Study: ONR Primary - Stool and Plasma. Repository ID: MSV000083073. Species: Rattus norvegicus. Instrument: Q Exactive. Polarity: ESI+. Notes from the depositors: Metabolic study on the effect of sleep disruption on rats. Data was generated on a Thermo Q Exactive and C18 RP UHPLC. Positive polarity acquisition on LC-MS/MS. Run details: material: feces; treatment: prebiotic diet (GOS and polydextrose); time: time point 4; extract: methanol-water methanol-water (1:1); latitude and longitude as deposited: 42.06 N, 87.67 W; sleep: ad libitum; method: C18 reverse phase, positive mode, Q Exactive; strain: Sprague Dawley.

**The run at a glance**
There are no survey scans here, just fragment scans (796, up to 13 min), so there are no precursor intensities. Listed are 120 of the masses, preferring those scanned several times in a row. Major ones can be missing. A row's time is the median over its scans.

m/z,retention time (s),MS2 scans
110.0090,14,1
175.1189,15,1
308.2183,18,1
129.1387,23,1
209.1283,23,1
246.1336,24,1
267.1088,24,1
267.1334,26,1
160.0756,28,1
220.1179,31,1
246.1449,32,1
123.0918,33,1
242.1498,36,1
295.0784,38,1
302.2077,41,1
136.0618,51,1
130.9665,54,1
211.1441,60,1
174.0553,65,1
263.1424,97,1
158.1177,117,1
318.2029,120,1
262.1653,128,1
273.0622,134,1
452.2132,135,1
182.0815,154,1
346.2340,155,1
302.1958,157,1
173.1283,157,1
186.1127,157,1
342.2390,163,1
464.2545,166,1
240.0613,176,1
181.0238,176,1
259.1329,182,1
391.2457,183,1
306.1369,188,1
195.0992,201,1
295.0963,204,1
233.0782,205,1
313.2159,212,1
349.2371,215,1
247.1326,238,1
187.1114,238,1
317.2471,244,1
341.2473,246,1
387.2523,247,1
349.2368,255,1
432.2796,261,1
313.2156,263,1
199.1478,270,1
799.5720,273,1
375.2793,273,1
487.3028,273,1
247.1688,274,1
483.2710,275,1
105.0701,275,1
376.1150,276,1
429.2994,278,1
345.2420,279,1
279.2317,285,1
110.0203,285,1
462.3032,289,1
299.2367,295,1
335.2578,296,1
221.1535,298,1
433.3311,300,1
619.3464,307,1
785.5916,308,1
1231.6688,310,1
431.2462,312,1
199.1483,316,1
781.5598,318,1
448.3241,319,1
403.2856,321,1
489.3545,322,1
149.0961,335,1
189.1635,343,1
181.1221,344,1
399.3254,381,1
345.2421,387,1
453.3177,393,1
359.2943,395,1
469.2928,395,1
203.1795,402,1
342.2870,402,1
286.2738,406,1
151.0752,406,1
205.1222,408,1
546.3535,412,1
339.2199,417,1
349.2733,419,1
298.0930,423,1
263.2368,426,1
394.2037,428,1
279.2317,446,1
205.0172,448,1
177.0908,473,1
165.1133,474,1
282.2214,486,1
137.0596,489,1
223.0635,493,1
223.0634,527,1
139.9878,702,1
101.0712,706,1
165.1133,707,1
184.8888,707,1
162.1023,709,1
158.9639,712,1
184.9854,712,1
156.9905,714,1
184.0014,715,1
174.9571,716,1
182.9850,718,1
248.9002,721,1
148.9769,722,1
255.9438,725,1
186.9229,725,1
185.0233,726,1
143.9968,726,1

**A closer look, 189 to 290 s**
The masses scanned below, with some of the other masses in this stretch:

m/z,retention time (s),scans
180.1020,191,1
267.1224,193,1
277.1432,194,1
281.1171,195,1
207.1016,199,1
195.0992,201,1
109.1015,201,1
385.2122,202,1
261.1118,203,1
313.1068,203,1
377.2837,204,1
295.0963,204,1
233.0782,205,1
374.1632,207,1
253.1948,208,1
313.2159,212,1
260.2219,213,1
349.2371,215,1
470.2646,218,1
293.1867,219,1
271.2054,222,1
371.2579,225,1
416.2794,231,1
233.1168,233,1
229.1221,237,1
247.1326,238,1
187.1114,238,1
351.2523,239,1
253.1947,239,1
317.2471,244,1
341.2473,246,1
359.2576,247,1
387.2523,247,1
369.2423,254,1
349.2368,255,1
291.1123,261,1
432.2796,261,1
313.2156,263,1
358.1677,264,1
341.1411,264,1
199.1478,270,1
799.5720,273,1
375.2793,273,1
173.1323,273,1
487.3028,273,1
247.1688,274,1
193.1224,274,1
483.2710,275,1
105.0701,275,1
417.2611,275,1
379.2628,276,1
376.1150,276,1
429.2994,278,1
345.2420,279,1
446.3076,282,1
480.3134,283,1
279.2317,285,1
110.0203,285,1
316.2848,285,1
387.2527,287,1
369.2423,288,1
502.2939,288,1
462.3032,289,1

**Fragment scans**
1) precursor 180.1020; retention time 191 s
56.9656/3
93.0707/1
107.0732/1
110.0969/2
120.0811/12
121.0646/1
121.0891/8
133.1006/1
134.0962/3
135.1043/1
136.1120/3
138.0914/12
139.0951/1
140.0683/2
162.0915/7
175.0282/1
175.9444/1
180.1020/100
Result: Ion formula C10H14NO2+; adduct and structure open. Confidence 0.99.
Peak assignments: 180.1020: C10H14NO2+ (precursor); 162.0915: C10H12NO+ (loss of H2O); 138.0914: C8H12NO+ (loss of C2H2O); 136.1120: C9H14N+ (loss of CO2); 134.0962: C9H12N+ (loss of CH2O2); 121.0891: C8H11N+•; 121.0646: C8H9O+ (loss of C2H5NO); 120.0811: C8H10N+ (loss of C2H4O2); 110.0969: C7H12N+ (loss of C3H2O2); 93.0707: C7H9+ (loss of C3H5NO2)

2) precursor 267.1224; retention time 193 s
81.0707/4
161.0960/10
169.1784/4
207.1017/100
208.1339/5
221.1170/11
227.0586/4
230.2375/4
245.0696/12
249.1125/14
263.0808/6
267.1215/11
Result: Ion formula C14H19O5+; adduct and structure open. Another ion of the same compound would help confirm this. Confidence 0.93.
Peak assignments: 267.1215: C14H19O5+ (precursor); 249.1125: C14H17O4+ (loss of H2O); 221.1170: C13H17O3+ (loss of CH2O2); 207.1017: C12H15O3+ (loss of C2H4O2); 161.0960: C11H13O+; 81.0707: C6H9+

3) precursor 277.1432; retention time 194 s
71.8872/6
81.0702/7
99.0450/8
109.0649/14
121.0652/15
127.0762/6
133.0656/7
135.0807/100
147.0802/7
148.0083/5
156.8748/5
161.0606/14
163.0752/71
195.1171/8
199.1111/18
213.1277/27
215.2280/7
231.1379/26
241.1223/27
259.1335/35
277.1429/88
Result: Ion formula C16H21O4+; adduct and structure open. Confidence 0.99.
Peak assignments: 277.1429: C16H21O4+ (precursor); 259.1335: C16H19O3+ (loss of H2O); 241.1223: C16H17O2+ (loss of 2 H2O); 231.1379: C15H19O2+ (loss of CH2O2); 213.1277: C15H17O+ (loss of CH2O2 + H2O); 195.1171: C15H15+; 163.0752: C10H11O2+; 161.0606: C10H9O2+; 147.0802: C10H11O+; 135.0807: C9H11O+; 133.0656: C9H9O+; 127.0762: C7H11O2+; 121.0652: C8H9O+; 109.0649: C7H9O+; 99.0450: C5H7O2+; 81.0702: C6H9+

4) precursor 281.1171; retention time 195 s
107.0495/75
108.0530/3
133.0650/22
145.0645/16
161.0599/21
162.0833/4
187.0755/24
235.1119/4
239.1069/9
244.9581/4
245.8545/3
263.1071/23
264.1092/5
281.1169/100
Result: Ion formula C18H17O3+; adduct and structure open. Confidence 1.00.
Peak assignments: 281.1169: C18H17O3+ (precursor); 263.1071: C18H15O2+ (loss of H2O); 239.1069: C16H15O2+ (loss of C2H2O); 235.1119: C17H15O+ (loss of CH2O2); 187.0755: C12H11O2+ (loss of C6H6O); 161.0599: C10H9O2+; 145.0645: C10H9O+; 133.0650: C9H9O+; 107.0495: C7H7O+

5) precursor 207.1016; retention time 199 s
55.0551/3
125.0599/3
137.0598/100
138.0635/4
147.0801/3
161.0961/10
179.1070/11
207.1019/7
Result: Ion formula C12H15O3+; adduct and structure open. Confidence 1.00.
Peak assignments: 207.1019: C12H15O3+ (precursor); 179.1070: C11H15O2+ (loss of CO); 161.0961: C11H13O+ (loss of CH2O2); 137.0598: C8H9O2+ (loss of C4H6O)

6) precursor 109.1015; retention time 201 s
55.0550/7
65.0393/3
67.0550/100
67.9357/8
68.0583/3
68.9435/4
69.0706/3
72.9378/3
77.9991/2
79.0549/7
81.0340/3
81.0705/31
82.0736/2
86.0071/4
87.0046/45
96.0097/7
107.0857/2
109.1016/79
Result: Ion formula C8H13+; adduct and structure open. Confidence 1.00.
Peak assignments: 109.1016: C8H13+ (precursor); 81.0705: C6H9+ (loss of C2H4); 79.0549: C6H7+ (loss of C2H6); 67.0550: C5H7+ (loss of C3H6); 55.0550: C4H7+ (loss of C4H6)

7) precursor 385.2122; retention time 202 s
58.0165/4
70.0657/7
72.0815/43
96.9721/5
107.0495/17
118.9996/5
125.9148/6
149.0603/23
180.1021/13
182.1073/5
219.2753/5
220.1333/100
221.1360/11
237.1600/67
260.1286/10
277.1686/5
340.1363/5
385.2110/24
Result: Ion formula C22H29N2O4+; adduct and structure open. Confidence 0.98.
Peak assignments: 385.2110: C22H29N2O4+ (precursor); 260.1286: C15H18NO3+; 237.1600: C13H21N2O2+; 220.1333: C13H18NO2+; 180.1021: C10H14NO2+; 149.0603: C9H9O2+; 107.0495: C7H7O+; 72.0815: C4H10N+; 70.0657: C4H8N+

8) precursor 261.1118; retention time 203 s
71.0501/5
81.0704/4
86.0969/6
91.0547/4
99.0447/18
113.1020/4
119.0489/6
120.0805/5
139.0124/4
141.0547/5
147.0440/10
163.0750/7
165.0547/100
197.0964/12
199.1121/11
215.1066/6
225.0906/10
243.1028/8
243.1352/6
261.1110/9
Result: Ion formula C15H17O4+; adduct and structure open. Confidence 1.00.
Peak assignments: 261.1110: C15H17O4+ (precursor); 243.1028: C15H15O3+ (loss of H2O); 225.0906: C15H13O2+ (loss of 2 H2O); 215.1066: C14H15O2+ (loss of CH2O2); 199.1121: C14H15O+ (loss of CH2O3); 197.0964: C14H13O+ (loss of CH2O2 + H2O); 165.0547: C9H9O3+ (loss of C6H8O); 163.0750: C10H11O2+ (loss of C5H6O2); 147.0440: C9H7O2+; 141.0547: C7H9O3+; 119.0489: C8H7O+; 99.0447: C5H7O2+; 71.0501: C4H7O+

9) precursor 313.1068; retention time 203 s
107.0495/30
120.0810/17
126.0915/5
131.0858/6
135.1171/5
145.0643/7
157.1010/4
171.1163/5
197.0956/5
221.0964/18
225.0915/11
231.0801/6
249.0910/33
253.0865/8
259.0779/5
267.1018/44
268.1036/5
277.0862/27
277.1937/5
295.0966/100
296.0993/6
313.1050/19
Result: C18H17O5+ fits the precursor's mass; [M+H]+ of C18H16O5. Structure not assigned.
Peak assignments: 313.1050: C18H17O5+ (precursor); 295.0966: C18H15O4+ (loss of H2O); 277.0862: C18H13O3+ (loss of 2 H2O); 267.1018: C17H15O3+ (loss of CH2O2); 253.0865: C16H13O3+ (loss of C2H4O2); 249.0910: C17H13O2+ (loss of CH2O2 + H2O); 231.0801: C17H11O+; 225.0915: C15H13O2+ (loss of C3H4O3); 221.0964: C16H13O+ (loss of C2H4O4); 157.1010: C12H13+; 145.0643: C10H9O+; 131.0858: C10H11+; 107.0495: C7H7O+

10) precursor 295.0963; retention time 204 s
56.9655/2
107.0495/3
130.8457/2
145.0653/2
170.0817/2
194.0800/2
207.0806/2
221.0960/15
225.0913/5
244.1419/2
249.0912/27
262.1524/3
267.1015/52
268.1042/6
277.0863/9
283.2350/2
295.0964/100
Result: Comes out with scan 9, and the two masses fit one molecule, C18H16O5, as [M+H]+ there and [M+H-H2O]+ here. So this ion is probably C18H15O4+.
Peak assignments: 295.0964: C18H15O4+ (precursor); 277.0863: C18H13O3+ (loss of H2O); 267.1015: C17H15O3+ (loss of CO); 249.0912: C17H13O2+ (loss of CH2O2); 225.0913: C15H13O2+ (loss of C3H2O2); 221.0960: C16H13O+ (loss of C2H2O3); 207.0806: C15H11O+ (loss of C3H4O3); 107.0495: C7H7O+

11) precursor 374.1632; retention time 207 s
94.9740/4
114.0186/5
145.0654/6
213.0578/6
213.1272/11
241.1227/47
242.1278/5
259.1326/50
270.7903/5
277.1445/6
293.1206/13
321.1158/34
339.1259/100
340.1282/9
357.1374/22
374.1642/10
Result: Likely formula C17H24O6S ([M+NH4]+, ion C17H28NO6S+). Confidence 0.98.
Peak assignments: 374.1642: C17H28NO6S+ (precursor); 357.1374: C17H25O6S+ (loss of NH3); 339.1259: C17H23O5S+ (loss of H2O + NH3); 321.1158: C17H21O4S+ (loss of 2 H2O + NH3); 293.1206: C16H21O3S+; 277.1445: C16H21O4+; 259.1326: C16H19O3+; 241.1227: C16H17O2+; 213.1272: C15H17O+; 213.0578: C10H13O3S+; 145.0654: C10H9O+

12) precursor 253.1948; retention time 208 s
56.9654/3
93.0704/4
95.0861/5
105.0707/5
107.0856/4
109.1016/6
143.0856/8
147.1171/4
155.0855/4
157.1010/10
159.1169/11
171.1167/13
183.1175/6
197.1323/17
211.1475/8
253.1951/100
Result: Ion formula C19H25+; adduct and structure open. Confidence 1.00.
Peak assignments: 253.1951: C19H25+ (precursor); 197.1323: C15H17+ (loss of C4H8); 183.1175: C14H15+ (loss of C5H10); 171.1167: C13H15+ (loss of C6H10); 159.1169: C12H15+ (loss of C7H10); 157.1010: C12H13+ (loss of C7H12); 155.0855: C12H11+ (loss of C7H14); 147.1171: C11H15+; 143.0856: C11H11+; 109.1016: C8H13+; 107.0856: C8H11+; 105.0707: C8H9+; 95.0861: C7H11+; 93.0704: C7H9+

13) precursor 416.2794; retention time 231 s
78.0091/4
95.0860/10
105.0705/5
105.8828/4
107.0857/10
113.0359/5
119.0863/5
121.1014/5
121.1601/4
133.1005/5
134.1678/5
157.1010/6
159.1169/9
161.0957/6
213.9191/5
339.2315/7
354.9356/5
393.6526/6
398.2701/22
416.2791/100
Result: Ion formula C25H38NO4+; adduct and structure open. Confidence 0.97.
Peak assignments: 416.2791: C25H38NO4+ (precursor); 398.2701: C25H36NO3+ (loss of H2O); 161.0957: C11H13O+; 159.1169: C12H15+; 157.1010: C12H13+; 133.1005: C10H13+; 121.1014: C9H13+; 119.0863: C9H11+; 107.0857: C8H11+; 105.0705: C8H9+; 95.0860: C7H11+
Possible structures for C25H37NO4 [M+H]+ (probability): Phomacin C, CC1=CC2C=C(C)C(C)C3C(CC(C)C)NC(=O)C23C(=O)C=CC(O)CC(CO)C1 0.26; Phomacin D, CC1=CC2C=C(C)C(C)C3C(CC(C)C)NC(=O)C23C(=O)CCC(=O)CC(CO)C1 0.12; Cytochrysin B, CC1=CC2C=C(C)C(C)C3C(CC(C)C)NC(=O)C23OC(=O)C=CC(O)CC(C)C1 0.08; Hippolide A, CC(C)=CCCC(C)=CCCC(C)=CCCC1=CCC(C2CC(O)=NC2=O)OC1O 0.04; not listed 0.50

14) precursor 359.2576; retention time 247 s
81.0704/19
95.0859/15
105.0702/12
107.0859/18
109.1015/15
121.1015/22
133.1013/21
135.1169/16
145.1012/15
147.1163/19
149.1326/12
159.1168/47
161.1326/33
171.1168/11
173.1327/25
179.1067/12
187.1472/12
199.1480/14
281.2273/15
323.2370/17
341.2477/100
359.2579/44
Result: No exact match. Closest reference: ChenoDeoxyCholic acid, CC(CCC(=O)O)C1CCC2C3C(O)CC4CC(O)CCC4(C)C3CCC12C ([M+H-H2O]+ 375.2894), shifted by -16.0313 (-CH4). Ion formula C23H35O3+. The link is tentative.
Peak assignments: 359.2579: C23H35O3+ (precursor); 341.2477: C23H33O2+ (loss of H2O); 323.2370: C23H31O+ (loss of 2 H2O); 199.1480: C15H19+; 179.1067: C11H15O2+; 173.1327: C13H17+; 171.1168: C13H15+; 161.1326: C12H17+; 159.1168: C12H15+; 149.1326: C11H17+; 147.1163: C11H15+; 145.1012: C11H13+; 135.1169: C10H15+; 133.1013: C10H13+; 121.1015: C9H13+; 109.1015: C8H13+; 107.0859: C8H11+; 105.0702: C8H9+; 95.0859: C7H11+; 81.0704: C6H9+

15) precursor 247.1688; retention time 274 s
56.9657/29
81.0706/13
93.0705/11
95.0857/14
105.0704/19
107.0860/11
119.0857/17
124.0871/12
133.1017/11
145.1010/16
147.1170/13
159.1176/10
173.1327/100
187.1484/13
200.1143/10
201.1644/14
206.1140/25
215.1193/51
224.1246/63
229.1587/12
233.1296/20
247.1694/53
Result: Ion formula C16H23O2+; adduct and structure open. Confidence 0.98.
Peak assignments: 247.1694: C16H23O2+ (precursor); 229.1587: C16H21O+ (loss of H2O); 201.1644: C15H21+ (loss of CH2O2); 187.1484: C14H19+ (loss of C2H4O2); 173.1327: C13H17+ (loss of C3H6O2); 159.1176: C12H15+ (loss of C4H8O2); 147.1170: C11H15+; 145.1010: C11H13+; 133.1017: C10H13+; 119.0857: C9H11+; 107.0860: C8H11+; 105.0704: C8H9+; 95.0857: C7H11+; 93.0705: C7H9+; 81.0706: C6H9+

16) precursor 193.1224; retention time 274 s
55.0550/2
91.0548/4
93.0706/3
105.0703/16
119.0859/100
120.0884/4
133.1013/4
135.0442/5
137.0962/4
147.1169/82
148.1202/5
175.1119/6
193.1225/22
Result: Likely formula C12H16O2 ([M+H]+, ion C12H17O2+). Confidence 0.90.
Peak assignments: 193.1225: C12H17O2+ (precursor); 175.1119: C12H15O+ (loss of H2O); 147.1169: C11H15+ (loss of CH2O2); 135.0442: C8H7O2+ (loss of C4H10); 133.1013: C10H13+ (loss of C2H4O2); 119.0859: C9H11+ (loss of C3H6O2); 105.0703: C8H9+ (loss of C4H8O2); 91.0548: C7H7+

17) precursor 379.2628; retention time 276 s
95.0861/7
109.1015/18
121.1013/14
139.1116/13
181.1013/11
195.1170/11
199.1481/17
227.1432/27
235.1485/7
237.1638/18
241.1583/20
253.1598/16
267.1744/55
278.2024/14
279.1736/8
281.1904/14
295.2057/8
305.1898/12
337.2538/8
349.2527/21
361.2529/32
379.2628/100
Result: The ion is best explained as C26H35O2+.
Peak assignments: 379.2628: C26H35O2+ (precursor); 361.2529: C26H33O+ (loss of H2O); 349.2527: C25H33O+ (loss of CH2O); 337.2538: C24H33O+ (loss of C2H2O); 305.1898: C22H25O+ (loss of C4H10O); 295.2057: C21H27O+ (loss of C5H8O); 281.1904: C20H25O+ (loss of C6H10O); 267.1744: C19H23O+; 253.1598: C18H21O+; 241.1583: C17H21O+; 237.1638: C18H21+; 235.1485: C18H19+; 227.1432: C16H19O+; 199.1481: C15H19+; 195.1170: C15H15+; 181.1013: C14H13+; 139.1116: C9H15O+; 121.1013: C9H13+; 109.1015: C8H13+; 95.0861: C7H11+

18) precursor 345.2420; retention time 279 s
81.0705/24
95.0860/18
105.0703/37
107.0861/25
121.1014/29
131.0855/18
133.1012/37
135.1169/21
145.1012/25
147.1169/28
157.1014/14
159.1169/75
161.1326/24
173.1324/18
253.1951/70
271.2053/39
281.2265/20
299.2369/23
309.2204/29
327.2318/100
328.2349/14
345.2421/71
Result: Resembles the [M+H]+ spectrum of pregnenolone (CC(=O)C1CCC2C3CC=C4CC(O)CCC4(C)C3CCC12C, m/z 317.2475); the precursor differs by +CO. So [M+H]+ of C22H32O3. Treat the relationship as a lead only.
Peak assignments: 345.2421: C22H33O3+ (precursor); 327.2318: C22H31O2+ (loss of H2O); 299.2369: C21H31O+ (loss of CH2O2); 281.2265: C21H29+ (loss of CH2O2 + H2O); 173.1324: C13H17+; 161.1326: C12H17+; 159.1169: C12H15+; 157.1014: C12H13+; 147.1169: C11H15+; 145.1012: C11H13+; 135.1169: C10H15+; 133.1012: C10H13+; 131.0855: C10H11+; 121.1014: C9H13+; 107.0861: C8H11+; 105.0703: C8H9+; 95.0860: C7H11+; 81.0705: C6H9+

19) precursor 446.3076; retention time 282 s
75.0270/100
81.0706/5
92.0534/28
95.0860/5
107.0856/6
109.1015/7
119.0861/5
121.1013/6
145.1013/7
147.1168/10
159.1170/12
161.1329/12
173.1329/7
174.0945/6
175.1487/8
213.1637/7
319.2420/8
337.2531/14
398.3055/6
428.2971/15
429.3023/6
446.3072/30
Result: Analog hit: Met-bMCA | CSCCC(NC(=O)CCC(C)C1CCC2C3C(O)C(O)C4CC(O)CCC4(C)C3CCC12C)C(=O)O | [M+H-2H2O]+ | delta -58.0055 | -C2H2O2. Ion formula C27H44NO2S+. Treat the relationship as a lead only.
Peak assignments: 446.3072: C27H44NO2S+ (precursor); 398.3055: C26H40NO2+ (loss of CH4S); 337.2531: C24H33O+; 319.2420: C24H31+; 213.1637: C16H21+; 175.1487: C13H19+; 174.0945: C8H16NOS+; 173.1329: C13H17+; 161.1329: C12H17+; 159.1170: C12H15+; 147.1168: C11H15+; 145.1013: C11H13+; 121.1013: C9H13+; 119.0861: C9H11+; 107.0856: C8H11+; 95.0860: C7H11+; 92.0534: C3H10NS+; 81.0706: C6H9+; 75.0270: C3H7S+

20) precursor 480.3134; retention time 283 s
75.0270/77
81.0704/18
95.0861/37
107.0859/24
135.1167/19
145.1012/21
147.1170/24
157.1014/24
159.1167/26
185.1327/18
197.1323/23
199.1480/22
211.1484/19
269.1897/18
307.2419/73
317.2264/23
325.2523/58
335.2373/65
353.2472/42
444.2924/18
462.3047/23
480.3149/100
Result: Likely formula C27H45NO4S ([M+H]+, ion C27H46NO4S+). Confidence 0.96. Likely class: Steroids and steroid derivatives.
Peak assignments: 480.3149: C27H46NO4S+ (precursor); 462.3047: C27H44NO3S+ (loss of H2O); 353.2472: C24H33O2+; 335.2373: C24H31O+; 325.2523: C23H33O+; 317.2264: C24H29+; 269.1897: C19H25O+; 211.1484: C16H19+; 199.1480: C15H19+; 197.1323: C15H17+; 185.1327: C14H17+; 159.1167: C12H15+; 157.1014: C12H13+; 147.1170: C11H15+; 145.1012: C11H13+; 135.1167: C10H15+; 107.0859: C8H11+; 95.0861: C7H11+; 81.0704: C6H9+; 75.0270: C3H7S+
Possible structures for C27H45NO4S [M+H]+ (probability): CSCCNC(=O)C=CC(C)C1CCC2C3C(O)C(O)C4CC(O)CCC4(C)C3CCC12C (in silico) 0.11; CSCCNC(=O)CC=C(C)C1CCC2C3C(O)CC4CC(O)CCC4(C)C3CC(O)C12C (in silico) 0.04; not listed 0.85

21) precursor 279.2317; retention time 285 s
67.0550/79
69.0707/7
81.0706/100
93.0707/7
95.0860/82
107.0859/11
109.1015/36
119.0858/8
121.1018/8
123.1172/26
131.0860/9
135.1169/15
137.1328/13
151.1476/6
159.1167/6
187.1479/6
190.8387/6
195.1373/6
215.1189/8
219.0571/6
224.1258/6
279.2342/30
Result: Ion formula C18H31O2+; adduct and structure open. Confidence 1.00.
Peak assignments: 279.2342: C18H31O2+ (precursor); 151.1476: C11H19+; 137.1328: C10H17+; 135.1169: C10H15+; 131.0860: C10H11+; 123.1172: C9H15+; 121.1018: C9H13+; 119.0858: C9H11+; 109.1015: C8H13+; 107.0859: C8H11+; 95.0860: C7H11+; 93.0707: C7H9+; 81.0706: C6H9+; 69.0707: C5H9+; 67.0550: C5H7+

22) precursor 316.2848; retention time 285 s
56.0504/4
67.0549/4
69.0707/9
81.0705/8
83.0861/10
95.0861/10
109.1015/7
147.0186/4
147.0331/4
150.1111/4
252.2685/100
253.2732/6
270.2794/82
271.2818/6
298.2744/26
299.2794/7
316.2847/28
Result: Likely formula C18H37NO3 ([M+H]+, ion C18H38NO3+). Confidence 0.99.
Peak assignments: 316.2847: C18H38NO3+ (precursor); 298.2744: C18H36NO2+ (loss of H2O); 270.2794: C17H36NO+ (loss of CH2O2); 252.2685: C17H34N+ (loss of CH2O2 + H2O); 109.1015: C8H13+; 95.0861: C7H11+; 83.0861: C6H11+; 81.0705: C6H9+; 69.0707: C5H9+

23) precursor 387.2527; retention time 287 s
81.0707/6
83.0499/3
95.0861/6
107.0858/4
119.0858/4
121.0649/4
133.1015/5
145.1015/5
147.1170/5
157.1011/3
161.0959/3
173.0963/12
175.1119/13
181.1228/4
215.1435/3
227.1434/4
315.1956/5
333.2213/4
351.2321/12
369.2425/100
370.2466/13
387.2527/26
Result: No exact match. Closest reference: Cygnocholic acid, CC(CCC(=O)O)C1CC(O)C2C3C(O)CC4CC(O)CCC4(C)C3CCC12C ([M+H-2H2O]+ 373.2737), shifted by +13.9793 (+O -H2). That gives C24H35O4+. The link is tentative.
Peak assignments: 387.2527: C24H35O4+ (precursor); 369.2425: C24H33O3+ (loss of H2O); 351.2321: C24H31O2+ (loss of 2 H2O); 333.2213: C24H29O+ (loss of 3 H2O); 315.1956: C20H27O3+ (loss of C4H8O); 227.1434: C16H19O+; 215.1435: C15H19O+; 181.1228: C11H17O2+; 175.1119: C12H15O+; 173.0963: C12H13O+; 161.0959: C11H13O+; 157.1011: C12H13+; 147.1170: C11H15+; 145.1015: C11H13+; 133.1015: C10H13+; 121.0649: C8H9O+; 119.0858: C9H11+; 107.0858: C8H11+; 95.0861: C7H11+

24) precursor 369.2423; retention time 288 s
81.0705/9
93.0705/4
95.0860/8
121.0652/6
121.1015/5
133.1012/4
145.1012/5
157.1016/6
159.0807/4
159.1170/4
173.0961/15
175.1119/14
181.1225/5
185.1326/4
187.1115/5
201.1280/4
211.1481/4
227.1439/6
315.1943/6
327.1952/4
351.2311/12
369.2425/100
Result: Ion formula C24H33O3+; adduct and structure open. Confidence 1.00. Likely class: Steroids and steroid derivatives.
Peak assignments: 369.2425: C24H33O3+ (precursor); 227.1439: C16H19O+; 211.1481: C16H19+; 201.1280: C14H17O+; 187.1115: C13H15O+; 185.1326: C14H17+; 181.1225: C11H17O2+; 175.1119: C12H15O+; 173.0961: C12H13O+; 159.1170: C12H15+; 159.0807: C11H11O+; 157.1016: C12H13+; 145.1012: C11H13+; 133.1012: C10H13+; 121.1015: C9H13+; 121.0652: C8H9O+; 95.0860: C7H11+; 93.0705: C7H9+; 81.0705: C6H9+

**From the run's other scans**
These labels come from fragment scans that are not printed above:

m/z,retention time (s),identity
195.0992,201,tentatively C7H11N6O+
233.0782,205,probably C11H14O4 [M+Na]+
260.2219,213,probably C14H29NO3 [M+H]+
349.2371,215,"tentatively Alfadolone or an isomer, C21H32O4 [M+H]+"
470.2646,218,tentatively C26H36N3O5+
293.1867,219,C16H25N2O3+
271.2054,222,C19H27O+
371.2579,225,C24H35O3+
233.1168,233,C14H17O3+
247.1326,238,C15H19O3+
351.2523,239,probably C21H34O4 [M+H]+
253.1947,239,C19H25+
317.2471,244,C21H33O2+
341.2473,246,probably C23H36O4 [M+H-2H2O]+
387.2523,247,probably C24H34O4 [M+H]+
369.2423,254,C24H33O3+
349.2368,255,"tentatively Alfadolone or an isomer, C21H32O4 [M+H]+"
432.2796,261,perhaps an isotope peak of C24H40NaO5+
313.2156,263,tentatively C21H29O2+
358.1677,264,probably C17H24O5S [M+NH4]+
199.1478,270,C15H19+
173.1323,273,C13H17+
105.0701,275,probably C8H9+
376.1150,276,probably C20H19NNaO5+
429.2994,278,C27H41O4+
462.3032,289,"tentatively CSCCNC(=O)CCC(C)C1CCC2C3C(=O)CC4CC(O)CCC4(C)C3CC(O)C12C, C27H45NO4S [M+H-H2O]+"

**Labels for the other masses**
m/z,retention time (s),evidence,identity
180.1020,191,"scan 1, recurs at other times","C10H14NO2+ (perhaps background, or a peak's tail)"
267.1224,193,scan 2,probably C14H19O5+
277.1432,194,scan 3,C16H21O4+
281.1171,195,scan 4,C18H17O3+
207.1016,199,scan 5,C12H15O3+
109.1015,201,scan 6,C8H13+
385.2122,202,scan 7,C22H29N2O4+
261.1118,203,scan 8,C15H17O4+
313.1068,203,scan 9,probably C18H16O5 [M+H]+
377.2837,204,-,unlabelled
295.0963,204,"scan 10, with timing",probably [M+H-H2O]+ of the molecule that gives 313.1068 (C18H16O5)
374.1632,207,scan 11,probably C17H24O6S [M+NH4]+
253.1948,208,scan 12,C19H25+
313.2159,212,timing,probably [M+H-2H2O]+ of the molecule that gives 349.2371 (tentatively Alfadolone or an isomer)
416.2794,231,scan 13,C25H38NO4+
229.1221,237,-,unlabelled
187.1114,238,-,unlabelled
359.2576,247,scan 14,C23H35O3+
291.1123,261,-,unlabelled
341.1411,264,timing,probably [M+H]+ of the molecule that gives 358.1677 (C17H24O5S)
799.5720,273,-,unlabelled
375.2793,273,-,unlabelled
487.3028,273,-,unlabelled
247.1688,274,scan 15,C16H23O2+
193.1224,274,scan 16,probably C12H16O2 [M+H]+
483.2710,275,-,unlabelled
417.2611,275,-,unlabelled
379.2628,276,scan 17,C26H35O2+
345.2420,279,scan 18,probably C22H32O3 [M+H]+
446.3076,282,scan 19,C27H44NO2S+
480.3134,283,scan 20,probably C27H45NO4S [M+H]+
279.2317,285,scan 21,C18H31O2+
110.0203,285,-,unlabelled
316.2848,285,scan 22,probably C18H37NO3 [M+H]+
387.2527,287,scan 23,C24H35O4+
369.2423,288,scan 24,C24H33O3+
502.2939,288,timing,probably [M+Na]+ of the molecule that gives 480.3134 (C27H45NO4S)

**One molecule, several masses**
- At 203 s, 2 masses probably come from one molecule, C18H16O5: 313.1068 [M+H]+ and 295.0963 [M+H-H2O]+.
- At 215 s, 2 masses probably come from one molecule, tentatively Alfadolone or an isomer (C21H32O4): 349.2371 [M+H]+ and 313.2159 [M+H-2H2O]+.
- At 264 s, 2 masses probably come from one molecule, C17H24O5S: 358.1677 [M+NH4]+ and 341.1411 [M+H]+.
- At 283 s, 2 masses probably come from one molecule, C27H45NO4S: 480.3134 [M+H]+ and 502.2939 [M+Na]+.